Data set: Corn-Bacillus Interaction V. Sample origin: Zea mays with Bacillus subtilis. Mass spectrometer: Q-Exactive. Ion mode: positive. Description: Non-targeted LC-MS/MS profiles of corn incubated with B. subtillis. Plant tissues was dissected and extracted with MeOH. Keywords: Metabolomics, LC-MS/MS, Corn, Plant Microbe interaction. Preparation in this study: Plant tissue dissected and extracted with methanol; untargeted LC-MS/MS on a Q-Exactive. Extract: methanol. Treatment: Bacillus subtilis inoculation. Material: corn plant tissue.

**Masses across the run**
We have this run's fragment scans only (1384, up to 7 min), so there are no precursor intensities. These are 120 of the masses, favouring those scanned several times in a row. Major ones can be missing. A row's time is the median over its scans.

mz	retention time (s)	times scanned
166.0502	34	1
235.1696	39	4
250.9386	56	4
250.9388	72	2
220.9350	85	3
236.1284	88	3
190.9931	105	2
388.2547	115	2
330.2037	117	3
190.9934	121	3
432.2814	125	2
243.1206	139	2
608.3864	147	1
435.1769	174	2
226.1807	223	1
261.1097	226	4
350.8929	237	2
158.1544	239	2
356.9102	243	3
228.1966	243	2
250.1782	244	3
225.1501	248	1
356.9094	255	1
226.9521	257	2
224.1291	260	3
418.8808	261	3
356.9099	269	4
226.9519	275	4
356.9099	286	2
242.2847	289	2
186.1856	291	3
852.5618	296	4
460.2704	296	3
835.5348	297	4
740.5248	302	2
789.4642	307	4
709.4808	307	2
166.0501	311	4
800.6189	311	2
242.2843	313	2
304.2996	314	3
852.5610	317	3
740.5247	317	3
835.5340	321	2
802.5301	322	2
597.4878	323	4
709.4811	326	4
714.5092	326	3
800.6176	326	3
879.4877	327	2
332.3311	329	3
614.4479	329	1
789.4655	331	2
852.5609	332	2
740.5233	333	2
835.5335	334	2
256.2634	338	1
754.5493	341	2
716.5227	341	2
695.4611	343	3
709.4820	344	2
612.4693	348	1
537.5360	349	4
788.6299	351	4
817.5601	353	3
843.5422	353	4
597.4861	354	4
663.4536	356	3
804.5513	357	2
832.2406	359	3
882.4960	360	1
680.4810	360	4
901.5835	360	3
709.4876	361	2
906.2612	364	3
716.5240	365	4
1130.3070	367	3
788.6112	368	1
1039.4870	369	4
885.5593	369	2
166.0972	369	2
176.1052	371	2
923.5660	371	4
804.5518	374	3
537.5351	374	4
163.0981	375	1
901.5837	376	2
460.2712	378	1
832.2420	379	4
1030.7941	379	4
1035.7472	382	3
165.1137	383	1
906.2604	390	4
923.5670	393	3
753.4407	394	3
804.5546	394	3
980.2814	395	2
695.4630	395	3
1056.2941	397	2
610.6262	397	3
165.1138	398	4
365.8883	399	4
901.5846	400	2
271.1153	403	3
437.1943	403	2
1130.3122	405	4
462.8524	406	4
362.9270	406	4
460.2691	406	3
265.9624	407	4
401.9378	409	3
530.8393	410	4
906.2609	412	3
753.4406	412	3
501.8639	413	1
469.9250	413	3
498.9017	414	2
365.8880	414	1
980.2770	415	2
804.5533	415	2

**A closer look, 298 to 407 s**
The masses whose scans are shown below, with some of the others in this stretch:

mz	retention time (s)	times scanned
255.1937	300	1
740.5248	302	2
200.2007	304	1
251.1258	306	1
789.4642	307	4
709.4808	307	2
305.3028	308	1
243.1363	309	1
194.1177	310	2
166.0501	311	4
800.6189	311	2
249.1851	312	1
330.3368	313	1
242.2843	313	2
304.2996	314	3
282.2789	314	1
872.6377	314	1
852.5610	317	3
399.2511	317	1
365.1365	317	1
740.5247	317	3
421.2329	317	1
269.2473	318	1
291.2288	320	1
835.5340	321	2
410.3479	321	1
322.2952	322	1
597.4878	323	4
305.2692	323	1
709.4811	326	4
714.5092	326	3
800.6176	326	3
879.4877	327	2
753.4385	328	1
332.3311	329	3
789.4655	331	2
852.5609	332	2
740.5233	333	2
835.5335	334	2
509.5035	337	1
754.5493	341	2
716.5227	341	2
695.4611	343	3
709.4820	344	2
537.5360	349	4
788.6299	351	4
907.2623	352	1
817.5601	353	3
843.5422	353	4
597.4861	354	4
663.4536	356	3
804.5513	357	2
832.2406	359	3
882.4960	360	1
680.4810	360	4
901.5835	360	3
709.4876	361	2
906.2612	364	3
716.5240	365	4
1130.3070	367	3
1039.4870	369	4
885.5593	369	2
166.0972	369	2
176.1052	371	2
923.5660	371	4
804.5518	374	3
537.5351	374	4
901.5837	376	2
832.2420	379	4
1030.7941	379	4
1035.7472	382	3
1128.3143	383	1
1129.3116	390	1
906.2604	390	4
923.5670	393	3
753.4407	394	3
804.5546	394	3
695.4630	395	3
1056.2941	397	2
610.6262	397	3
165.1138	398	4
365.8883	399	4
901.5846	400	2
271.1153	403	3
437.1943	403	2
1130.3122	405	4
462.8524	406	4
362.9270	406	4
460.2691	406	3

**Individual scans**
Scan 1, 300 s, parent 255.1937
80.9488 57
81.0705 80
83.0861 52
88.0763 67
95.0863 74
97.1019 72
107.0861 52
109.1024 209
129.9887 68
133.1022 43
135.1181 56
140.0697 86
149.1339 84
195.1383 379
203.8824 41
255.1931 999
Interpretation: Not annotated.

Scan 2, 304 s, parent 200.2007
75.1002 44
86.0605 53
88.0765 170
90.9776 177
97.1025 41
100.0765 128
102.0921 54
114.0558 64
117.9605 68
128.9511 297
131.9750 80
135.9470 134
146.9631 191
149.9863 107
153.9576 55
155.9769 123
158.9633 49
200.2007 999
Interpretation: C12H26NO+; most likely C12H25NO as [M+H]+. No structure assigned.

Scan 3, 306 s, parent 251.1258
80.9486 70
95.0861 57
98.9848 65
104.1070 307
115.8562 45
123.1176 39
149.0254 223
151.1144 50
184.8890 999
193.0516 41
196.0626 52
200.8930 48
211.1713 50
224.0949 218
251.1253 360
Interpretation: Composition C12H20NaO4+; not identified further. Another ion of the same compound would help confirm this. Much of the strong signal is not assigned to this ion.

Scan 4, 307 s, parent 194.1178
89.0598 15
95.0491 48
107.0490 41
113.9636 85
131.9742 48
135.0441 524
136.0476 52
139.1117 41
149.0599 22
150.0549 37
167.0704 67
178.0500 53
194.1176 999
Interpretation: Ion formula probably C11H16NO2+. (p = 0.79).
Fragment ions: 95.0491: C6H7O+ (loss of C5H9NO) | 107.0490: C7H7O+ (loss of C4H9NO) | 135.0441: C8H7O2+ (loss of C3H9N) | 139.1117: C9H15O+ (loss of C2HNO) | 149.0599: C9H9O2+ (loss of C2H7N) | 150.0549: C8H8NO2+ (loss of C3H8) | 194.1176: C11H16NO2+ (precursor)

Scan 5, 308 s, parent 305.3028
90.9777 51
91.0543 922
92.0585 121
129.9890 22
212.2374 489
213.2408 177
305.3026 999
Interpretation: [M]+ of C21H38N; probably Benzododecinium, CCCCCCCCCCCC[N+](C)(C)Cc1ccccc1 or a near isomer. (p = 0.73) Likely class: Benzene and substituted derivatives. The selected precursor is its M+1 isotope peak.

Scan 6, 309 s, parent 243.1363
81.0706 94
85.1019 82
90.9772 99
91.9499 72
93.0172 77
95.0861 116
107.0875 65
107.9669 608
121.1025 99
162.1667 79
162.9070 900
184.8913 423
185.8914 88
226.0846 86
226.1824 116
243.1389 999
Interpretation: By mass alone: 95.0861 C7H11+, 85.1019 C6H13+, 81.0706 C6H9+.

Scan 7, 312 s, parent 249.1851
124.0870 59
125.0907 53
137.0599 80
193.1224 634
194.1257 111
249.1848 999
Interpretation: [M+H]+ of C16H24O2, probably 3',5'-Bis(tert-butyl)-4'-hydroxyacetophenone, CC(=O)c1cc(C(C)(C)C)c(O)c(C(C)(C)C)c1. (p = 0.70).
Structure candidates for C16H24O2 [M+H]+, most likely first: 3',5'-Bis(tert-butyl)-4'-hydroxyacetophenone, CC(=O)c1cc(C(C)(C)C)c(O)c(C(C)(C)C)c1 (70%) | methyl 3,5-ditert-butylbenzoate, COC(=O)c1cc(C(C)(C)C)cc(C(C)(C)C)c1 (6%) | 3,5-ditert-butyl-2-methoxybenzaldehyde, COc1c(C=O)cc(C(C)(C)C)cc1C(C)(C)C (4%) | none of these (20%)
Fragment ions: 137.0599: C8H9O2+ | 193.1224: C12H17O2+ (loss of C4H8) | 249.1848: C16H25O2+ (precursor)

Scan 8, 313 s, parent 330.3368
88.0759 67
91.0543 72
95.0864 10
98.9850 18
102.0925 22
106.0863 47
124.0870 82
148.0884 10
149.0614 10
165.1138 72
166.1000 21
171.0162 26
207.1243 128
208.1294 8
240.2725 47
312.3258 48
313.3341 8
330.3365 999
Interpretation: Composition C20H44NO2+; not identified further. This scan alone may not settle the call.

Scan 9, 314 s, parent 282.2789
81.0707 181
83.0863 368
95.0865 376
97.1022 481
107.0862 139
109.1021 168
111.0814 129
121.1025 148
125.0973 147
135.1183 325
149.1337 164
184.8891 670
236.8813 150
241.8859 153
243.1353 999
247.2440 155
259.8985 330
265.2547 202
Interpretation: By mass alone: 111.0814 C7H11O+, 109.1021 C8H13+, 97.1022 C7H13+, 95.0865 C7H11+, 83.0863 C6H11+, 81.0707 C6H9+.

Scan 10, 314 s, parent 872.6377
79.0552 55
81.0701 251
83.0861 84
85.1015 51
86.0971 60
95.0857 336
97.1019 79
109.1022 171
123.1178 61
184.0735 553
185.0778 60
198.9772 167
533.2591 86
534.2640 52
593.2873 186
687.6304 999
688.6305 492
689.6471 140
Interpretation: phosphatidylserine; PS 42:2; C48H90NO10P; [M+H]+.
Fragment ions: 79.0552: C6H7+ | 81.0701: C6H9+ | 83.0861: C6H11+ | 85.1015: C6H13+ | 95.0857: C7H11+ | 97.1019: C7H13+ | 123.1178: C9H15+ | 687.6304: C45H83O4+ | 689.6471: C45H85O4+

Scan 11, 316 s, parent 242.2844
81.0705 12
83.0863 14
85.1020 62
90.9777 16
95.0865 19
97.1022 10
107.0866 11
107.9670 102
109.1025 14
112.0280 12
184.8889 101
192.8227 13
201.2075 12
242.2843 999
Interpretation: Composition C16H36N+; not identified further. This scan alone may not settle the call.

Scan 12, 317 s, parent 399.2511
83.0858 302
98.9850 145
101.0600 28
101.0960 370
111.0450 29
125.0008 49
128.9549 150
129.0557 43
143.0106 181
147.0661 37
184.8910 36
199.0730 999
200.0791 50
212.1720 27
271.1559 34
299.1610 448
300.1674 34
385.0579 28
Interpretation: Tentative: Tri(butoxyethyl)phosphate (C18H39O7P, [M+H]+), CCCCOCCOP(=O)(OCCOCCCC)OCCOCCCC, or a close isomer.
Fragment ions: 83.0858: C6H11+ | 98.9850: H4O4P+ | 101.0960: C6H13O+ | 125.0008: C2H6O4P+ | 143.0106: C2H8O5P+ | 199.0730: C6H16O5P+ | 299.1610: C12H28O6P+

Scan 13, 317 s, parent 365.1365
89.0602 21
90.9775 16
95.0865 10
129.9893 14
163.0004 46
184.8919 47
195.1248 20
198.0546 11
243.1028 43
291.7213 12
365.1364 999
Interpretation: Ion formula probably C20H22NaO5+. Another ion of the same compound would help confirm this. (p = 0.85).
Fragment ions: 95.0865: C7H11+ | 129.9893: C4H2O5+• | 163.0004: C6H4NaO4+ | 243.1028: C15H15O3+ | 365.1364: C20H22NaO5+ (precursor)

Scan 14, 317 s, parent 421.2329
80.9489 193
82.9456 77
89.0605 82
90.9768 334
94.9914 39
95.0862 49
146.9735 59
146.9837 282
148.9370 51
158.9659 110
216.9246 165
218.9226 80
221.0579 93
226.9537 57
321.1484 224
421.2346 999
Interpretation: Elutes with scan 12, and together they fit one molecule, C18H39O7P, as [M+H]+ there and [M+Na]+ here. That would make the ion C18H39NaO7P+.

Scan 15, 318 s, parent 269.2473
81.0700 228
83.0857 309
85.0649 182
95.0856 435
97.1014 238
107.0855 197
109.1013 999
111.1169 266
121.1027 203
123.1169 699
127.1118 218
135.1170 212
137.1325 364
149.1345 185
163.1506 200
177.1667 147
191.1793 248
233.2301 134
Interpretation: C17H33O2+; most likely C17H32O2 as [M+H]+. No structure assigned. (p = 0.83).
Fragment ions: 81.0700: C6H9+ | 83.0857: C6H11+ | 85.0649: C5H9O+ | 95.0856: C7H11+ | 97.1014: C7H13+ | 107.0855: C8H11+ | 109.1013: C8H13+ | 111.1169: C8H15+ | 123.1169: C9H15+ | 127.1118: C8H15O+ | 135.1170: C10H15+ | 137.1325: C10H17+ | 191.1793: C14H23+

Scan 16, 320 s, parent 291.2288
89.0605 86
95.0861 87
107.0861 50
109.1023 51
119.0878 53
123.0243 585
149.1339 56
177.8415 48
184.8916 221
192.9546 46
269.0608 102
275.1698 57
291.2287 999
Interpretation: Elutes with scan 15, and together they fit one molecule, C17H32O2, as [M+H]+ there and [M+Na]+ here. Going by this scan only: By mass alone: 95.0861 C7H11+, 89.0605 C4H9O2+.

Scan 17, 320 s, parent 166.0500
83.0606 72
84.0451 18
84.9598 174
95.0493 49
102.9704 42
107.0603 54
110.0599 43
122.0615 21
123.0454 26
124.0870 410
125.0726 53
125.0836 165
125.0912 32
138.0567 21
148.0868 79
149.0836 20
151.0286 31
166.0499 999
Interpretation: Composition C8H8NO3+; not identified further. This scan alone may not settle the call.

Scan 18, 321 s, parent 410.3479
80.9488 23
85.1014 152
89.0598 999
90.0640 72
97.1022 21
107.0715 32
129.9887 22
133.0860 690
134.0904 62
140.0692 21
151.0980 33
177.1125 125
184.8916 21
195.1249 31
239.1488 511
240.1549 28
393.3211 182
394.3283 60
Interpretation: [M+NH4]+ of C21H44O6; a weak lead is 2-[2-[2-[2-(2-undecoxyethoxy)ethoxy]ethoxy]ethoxy]ethanol, CCCCCCCCCCCOCCOCCOCCOCCOCCO or something close to it. (p = 0.66). Likely class: Organooxygen compounds.
Fragment ions: 85.1014: C6H13+ | 239.1488: C10H23O6+ | 393.3211: C21H45O6+ (loss of NH3)

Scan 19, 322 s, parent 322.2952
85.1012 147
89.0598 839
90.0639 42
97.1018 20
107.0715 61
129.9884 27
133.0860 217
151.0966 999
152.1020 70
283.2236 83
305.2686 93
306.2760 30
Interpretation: [M+NH4]+ of C17H36O4; a weak lead is 2-[2-(2-undecoxyethoxy)ethoxy]ethanol, CCCCCCCCCCCOCCOCCOCCO or something close to it. (p = 0.68).
Fragment ions: 85.1012: C6H13+ | 151.0966: C6H15O4+ | 305.2686: C17H37O4+ (loss of NH3)

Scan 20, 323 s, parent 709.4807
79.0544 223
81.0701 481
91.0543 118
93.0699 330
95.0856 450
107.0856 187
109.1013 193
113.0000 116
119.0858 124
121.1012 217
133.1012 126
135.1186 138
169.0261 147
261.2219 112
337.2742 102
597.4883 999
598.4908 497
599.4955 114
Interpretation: [M+H]+ of C40H69O8P; a weak lead is CCC=CCC=CCC=CCCCCCCCC(=O)OC(COC(=O)CCCCCCCC=CCC=CCCCCC)COP(=O)(O)OC or something close to it. (p = 0.56). Likely class: Glycerophospholipids.
Fragment ions: 79.0544: C6H7+ | 81.0701: C6H9+ | 91.0543: C7H7+ | 93.0699: C7H9+ | 95.0856: C7H11+ | 107.0856: C8H11+ | 109.1013: C8H13+ | 113.0000: CH6O4P+ | 119.0858: C9H11+ | 121.1012: C9H13+ | 133.1012: C10H13+ | 169.0261: C4H10O5P+ | 261.2219: C18H29O+ | 337.2742: C21H37O3+ | 597.4883: C39H65O4+

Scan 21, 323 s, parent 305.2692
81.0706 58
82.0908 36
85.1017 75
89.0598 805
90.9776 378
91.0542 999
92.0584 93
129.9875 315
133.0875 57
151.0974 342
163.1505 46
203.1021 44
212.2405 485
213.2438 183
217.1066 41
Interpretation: Elutes with scan 19, and together they fit one molecule, C17H36O4, as [M+NH4]+ there and [M+H]+ here. [M+H]+ of C17H36O4; a weak lead is 2-[2-(2-undecoxyethoxy)ethoxy]ethanol, CCCCCCCCCCCOCCOCCOCCO or something close to it. (p = 0.61).
Fragment ions: 81.0706: C6H9+ | 85.1017: C6H13+ | 91.0542: C7H7+ | 151.0974: C6H15O4+

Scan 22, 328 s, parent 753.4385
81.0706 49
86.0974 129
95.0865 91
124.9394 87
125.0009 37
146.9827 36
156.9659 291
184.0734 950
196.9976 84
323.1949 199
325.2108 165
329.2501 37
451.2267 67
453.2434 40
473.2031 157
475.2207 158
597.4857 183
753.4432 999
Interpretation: By mass alone: 95.0865 C7H11+, 86.0974 C5H12N+, 81.0706 C6H9+.

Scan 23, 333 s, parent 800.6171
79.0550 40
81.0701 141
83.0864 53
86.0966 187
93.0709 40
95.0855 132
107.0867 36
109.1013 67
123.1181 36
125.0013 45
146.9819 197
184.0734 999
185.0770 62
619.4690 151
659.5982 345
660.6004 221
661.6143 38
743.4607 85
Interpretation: Composition C45H87NO8P+; not identified further. (p = 0.99).
Fragment ions: 79.0550: C6H7+ | 81.0701: C6H9+ | 83.0864: C6H11+ | 86.0966: C5H12N+ | 93.0709: C7H9+ | 95.0855: C7H11+ | 109.1013: C8H13+ | 184.0734: C5H15NO4P+ | 619.4690: C34H68O7P+ | 659.5982: C43H79O4+

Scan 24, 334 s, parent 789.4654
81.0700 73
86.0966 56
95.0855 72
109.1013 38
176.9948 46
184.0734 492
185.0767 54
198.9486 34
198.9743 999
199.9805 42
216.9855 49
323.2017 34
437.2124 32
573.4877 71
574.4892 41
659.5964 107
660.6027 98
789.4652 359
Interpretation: By mass alone: 95.0855 C7H11+, 86.0966 C5H12N+, 81.0700 C6H9+.

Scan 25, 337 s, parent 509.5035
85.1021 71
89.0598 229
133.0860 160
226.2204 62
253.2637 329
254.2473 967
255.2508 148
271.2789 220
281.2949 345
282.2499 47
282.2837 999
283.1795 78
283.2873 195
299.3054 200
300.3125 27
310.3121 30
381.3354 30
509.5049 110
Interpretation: Composition C32H65N2O2+; not identified further. (p = 0.94).
Fragment ions: 85.1021: C6H13+ | 253.2637: C16H33N2+ | 254.2473: C16H32NO+ | 281.2949: C18H37N2+ | 299.3054: C18H39N2O+ | 509.5049: C32H65N2O2+ (precursor)

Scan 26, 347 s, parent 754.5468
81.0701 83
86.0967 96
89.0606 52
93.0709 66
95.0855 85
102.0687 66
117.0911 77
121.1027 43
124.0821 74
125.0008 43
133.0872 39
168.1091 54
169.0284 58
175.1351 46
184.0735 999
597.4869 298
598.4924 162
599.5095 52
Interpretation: By mass alone: 95.0855 C7H11+, 93.0709 C7H9+, 89.0606 C4H9O2+, 86.0967 C5H12N+, 81.0701 C6H9+.

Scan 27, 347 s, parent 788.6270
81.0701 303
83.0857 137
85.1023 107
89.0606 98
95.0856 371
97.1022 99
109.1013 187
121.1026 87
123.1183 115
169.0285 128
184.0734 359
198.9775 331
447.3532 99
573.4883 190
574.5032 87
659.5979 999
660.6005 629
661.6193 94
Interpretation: By mass alone: 109.1013 C8H13+, 95.0856 C7H11+, 89.0606 C4H9O2+, 83.0857 C6H11+, 81.0701 C6H9+.

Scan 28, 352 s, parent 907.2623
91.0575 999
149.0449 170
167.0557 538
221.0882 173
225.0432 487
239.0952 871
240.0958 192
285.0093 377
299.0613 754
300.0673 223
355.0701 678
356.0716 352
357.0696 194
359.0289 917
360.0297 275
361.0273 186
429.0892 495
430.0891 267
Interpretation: Likely siloxane background ion. (p = 0.95)

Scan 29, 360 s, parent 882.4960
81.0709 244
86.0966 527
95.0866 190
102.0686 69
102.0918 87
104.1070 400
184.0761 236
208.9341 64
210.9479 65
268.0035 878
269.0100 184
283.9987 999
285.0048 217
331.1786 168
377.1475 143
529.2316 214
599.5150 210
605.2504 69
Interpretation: By mass alone: 104.1070 C5H14NO+, 102.0918 C5H12NO+, 86.0966 C5H12N+, 81.0709 C6H9+.

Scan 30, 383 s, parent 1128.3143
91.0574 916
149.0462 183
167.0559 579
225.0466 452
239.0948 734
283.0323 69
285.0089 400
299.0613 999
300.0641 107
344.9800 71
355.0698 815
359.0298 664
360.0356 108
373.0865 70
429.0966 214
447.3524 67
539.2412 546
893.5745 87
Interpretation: Likely siloxane background ion. (p = 0.95)

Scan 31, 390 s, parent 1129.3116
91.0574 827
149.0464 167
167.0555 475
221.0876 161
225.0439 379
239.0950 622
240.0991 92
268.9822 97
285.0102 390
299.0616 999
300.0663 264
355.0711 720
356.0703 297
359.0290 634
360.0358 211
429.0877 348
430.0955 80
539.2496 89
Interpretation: Likely siloxane background ion. (p = 0.95)

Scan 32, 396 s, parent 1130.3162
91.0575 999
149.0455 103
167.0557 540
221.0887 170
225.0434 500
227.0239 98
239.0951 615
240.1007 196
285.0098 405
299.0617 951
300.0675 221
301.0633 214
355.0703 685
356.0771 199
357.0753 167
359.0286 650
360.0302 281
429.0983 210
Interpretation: Likely siloxane background ion. (p = 0.95)

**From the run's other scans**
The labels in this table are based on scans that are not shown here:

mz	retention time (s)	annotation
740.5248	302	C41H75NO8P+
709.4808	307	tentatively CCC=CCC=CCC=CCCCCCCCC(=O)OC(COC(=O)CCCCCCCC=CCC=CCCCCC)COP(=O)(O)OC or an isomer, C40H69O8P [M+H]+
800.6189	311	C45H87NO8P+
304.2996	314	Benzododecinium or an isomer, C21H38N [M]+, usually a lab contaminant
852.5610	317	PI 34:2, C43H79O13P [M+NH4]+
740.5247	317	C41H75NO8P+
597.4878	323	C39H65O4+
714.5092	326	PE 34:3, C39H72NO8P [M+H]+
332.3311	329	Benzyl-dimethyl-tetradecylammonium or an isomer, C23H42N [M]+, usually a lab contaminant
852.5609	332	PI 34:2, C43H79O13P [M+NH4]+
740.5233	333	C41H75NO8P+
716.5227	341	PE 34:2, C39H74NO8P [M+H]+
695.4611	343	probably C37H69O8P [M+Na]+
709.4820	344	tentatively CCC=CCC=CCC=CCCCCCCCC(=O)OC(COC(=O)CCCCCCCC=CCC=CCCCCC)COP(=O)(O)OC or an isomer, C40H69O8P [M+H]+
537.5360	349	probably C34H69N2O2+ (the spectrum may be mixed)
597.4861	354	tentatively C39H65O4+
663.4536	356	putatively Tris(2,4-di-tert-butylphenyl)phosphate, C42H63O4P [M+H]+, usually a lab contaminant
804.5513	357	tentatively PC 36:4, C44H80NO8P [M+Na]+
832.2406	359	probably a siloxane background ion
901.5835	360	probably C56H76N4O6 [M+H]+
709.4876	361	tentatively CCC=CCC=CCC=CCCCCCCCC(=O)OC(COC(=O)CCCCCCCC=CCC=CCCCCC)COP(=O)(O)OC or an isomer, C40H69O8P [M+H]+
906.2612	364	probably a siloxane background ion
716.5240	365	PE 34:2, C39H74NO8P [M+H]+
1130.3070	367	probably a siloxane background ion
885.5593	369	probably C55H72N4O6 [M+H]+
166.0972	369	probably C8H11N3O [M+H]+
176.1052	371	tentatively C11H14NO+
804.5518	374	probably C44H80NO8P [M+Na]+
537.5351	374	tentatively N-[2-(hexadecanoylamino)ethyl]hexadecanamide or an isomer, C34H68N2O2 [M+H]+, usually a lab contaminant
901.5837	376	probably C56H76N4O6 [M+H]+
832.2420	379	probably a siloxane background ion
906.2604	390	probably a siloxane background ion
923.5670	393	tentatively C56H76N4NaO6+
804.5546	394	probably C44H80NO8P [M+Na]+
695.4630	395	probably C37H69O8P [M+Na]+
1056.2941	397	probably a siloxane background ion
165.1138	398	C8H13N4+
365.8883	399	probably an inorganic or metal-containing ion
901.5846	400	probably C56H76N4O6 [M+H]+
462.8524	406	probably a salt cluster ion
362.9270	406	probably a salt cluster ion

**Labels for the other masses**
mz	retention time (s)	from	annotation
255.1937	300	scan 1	no label
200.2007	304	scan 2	probably C12H25NO [M+H]+
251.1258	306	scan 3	probably C12H20NaO4+ (the spectrum may be mixed)
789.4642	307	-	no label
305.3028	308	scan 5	perhaps an isotope peak of C21H38N+
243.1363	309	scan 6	no label
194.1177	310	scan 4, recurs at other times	tentatively C11H16NO2+ (perhaps background, or a peak's tail)
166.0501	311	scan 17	probably C8H8NO3+
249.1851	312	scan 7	likely 3',5'-Bis(tert-butyl)-4'-hydroxyacetophenone, C16H24O2 [M+H]+, usually a lab contaminant
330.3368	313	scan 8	probably C20H44NO2+
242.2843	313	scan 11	probably C16H36N+
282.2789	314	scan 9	no label
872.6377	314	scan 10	PS 42:2, C48H90NO10P [M+H]+
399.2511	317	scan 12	tentatively Tri(butoxyethyl)phosphate or an isomer, C18H39O7P [M+H]+, usually a lab contaminant
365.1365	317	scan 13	tentatively C20H22NaO5+
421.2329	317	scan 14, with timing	probably [M+Na]+ of the molecule that gives 399.2511 (tentatively Tri(butoxyethyl)phosphate or an isomer), usually a lab contaminant
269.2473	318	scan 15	probably C17H32O2 [M+H]+
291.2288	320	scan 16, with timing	probably [M+Na]+ of the molecule that gives 269.2473 (C17H32O2)
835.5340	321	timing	probably [M+H]+ of the molecule that gives 852.5610 (PI 34:2)
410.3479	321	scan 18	tentatively 2-[2-[2-[2-(2-undecoxyethoxy)ethoxy]ethoxy]ethoxy]ethanol or an isomer, C21H44O6 [M+NH4]+, usually a lab contaminant
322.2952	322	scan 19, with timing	probably [M+NH4]+ of the molecule that gives 305.2692 (tentatively 2-[2-(2-undecoxyethoxy)ethoxy]ethanol or an isomer), usually a lab contaminant
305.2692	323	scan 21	tentatively 2-[2-(2-undecoxyethoxy)ethoxy]ethanol or an isomer, C17H36O4 [M+H]+, usually a lab contaminant
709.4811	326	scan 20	tentatively CCC=CCC=CCC=CCCCCCCCC(=O)OC(COC(=O)CCCCCCCC=CCC=CCCCCC)COP(=O)(O)OC or an isomer, C40H69O8P [M+H]+
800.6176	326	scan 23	C45H87NO8P+
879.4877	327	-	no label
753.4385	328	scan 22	no label
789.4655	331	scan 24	no label
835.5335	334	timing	probably [M+H]+ of the molecule that gives 852.5609 (PI 34:2)
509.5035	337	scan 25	C32H65N2O2+
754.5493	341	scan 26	no label
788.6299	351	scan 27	no label
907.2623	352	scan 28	probably a siloxane background ion
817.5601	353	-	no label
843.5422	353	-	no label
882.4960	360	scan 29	no label
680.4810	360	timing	probably [M+NH4]+ of the molecule that gives 663.4536 (putatively Tris(2,4-di-tert-butylphenyl)phosphate), usually a lab contaminant
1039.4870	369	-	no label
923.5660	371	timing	probably [M+Na]+ of the molecule that gives 901.5837 (C56H76N4O6)
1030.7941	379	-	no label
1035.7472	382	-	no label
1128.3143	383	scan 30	probably a siloxane background ion
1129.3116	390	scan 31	probably a siloxane background ion
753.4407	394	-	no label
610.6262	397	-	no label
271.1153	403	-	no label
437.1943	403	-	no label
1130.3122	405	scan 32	probably a siloxane background ion
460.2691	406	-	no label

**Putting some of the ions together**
- At 317 s, 2 masses probably come from one molecule, PI 34:2 (C43H79O13P): 852.5610 [M+NH4]+ and 835.5340 [M+H]+.
- At 317 s, 2 masses probably come from one molecule, tentatively Tri(butoxyethyl)phosphate or an isomer (C18H39O7P), usually a lab contaminant: 399.2511 [M+H]+ and 421.2329 [M+Na]+.
- At 318 s, 2 masses probably come from one molecule, C17H32O2: 269.2473 [M+H]+ and 291.2288 [M+Na]+.
- At 323 s, 2 masses probably come from one molecule, tentatively 2-[2-(2-undecoxyethoxy)ethoxy]ethanol or an isomer (C17H36O4), usually a lab contaminant: 305.2692 [M+H]+ and 322.2952 [M+NH4]+.
- At 332 s, 2 masses probably come from one molecule, PI 34:2 (C43H79O13P): 852.5609 [M+NH4]+ and 835.5335 [M+H]+.
- At 356 s, 2 masses probably come from one molecule, putatively Tris(2,4-di-tert-butylphenyl)phosphate (C42H63O4P), usually a lab contaminant: 663.4536 [M+H]+ and 680.4810 [M+NH4]+.
- At 376 s, 2 masses probably come from one molecule, C56H76N4O6: 901.5837 [M+H]+ and 923.5660 [M+Na]+.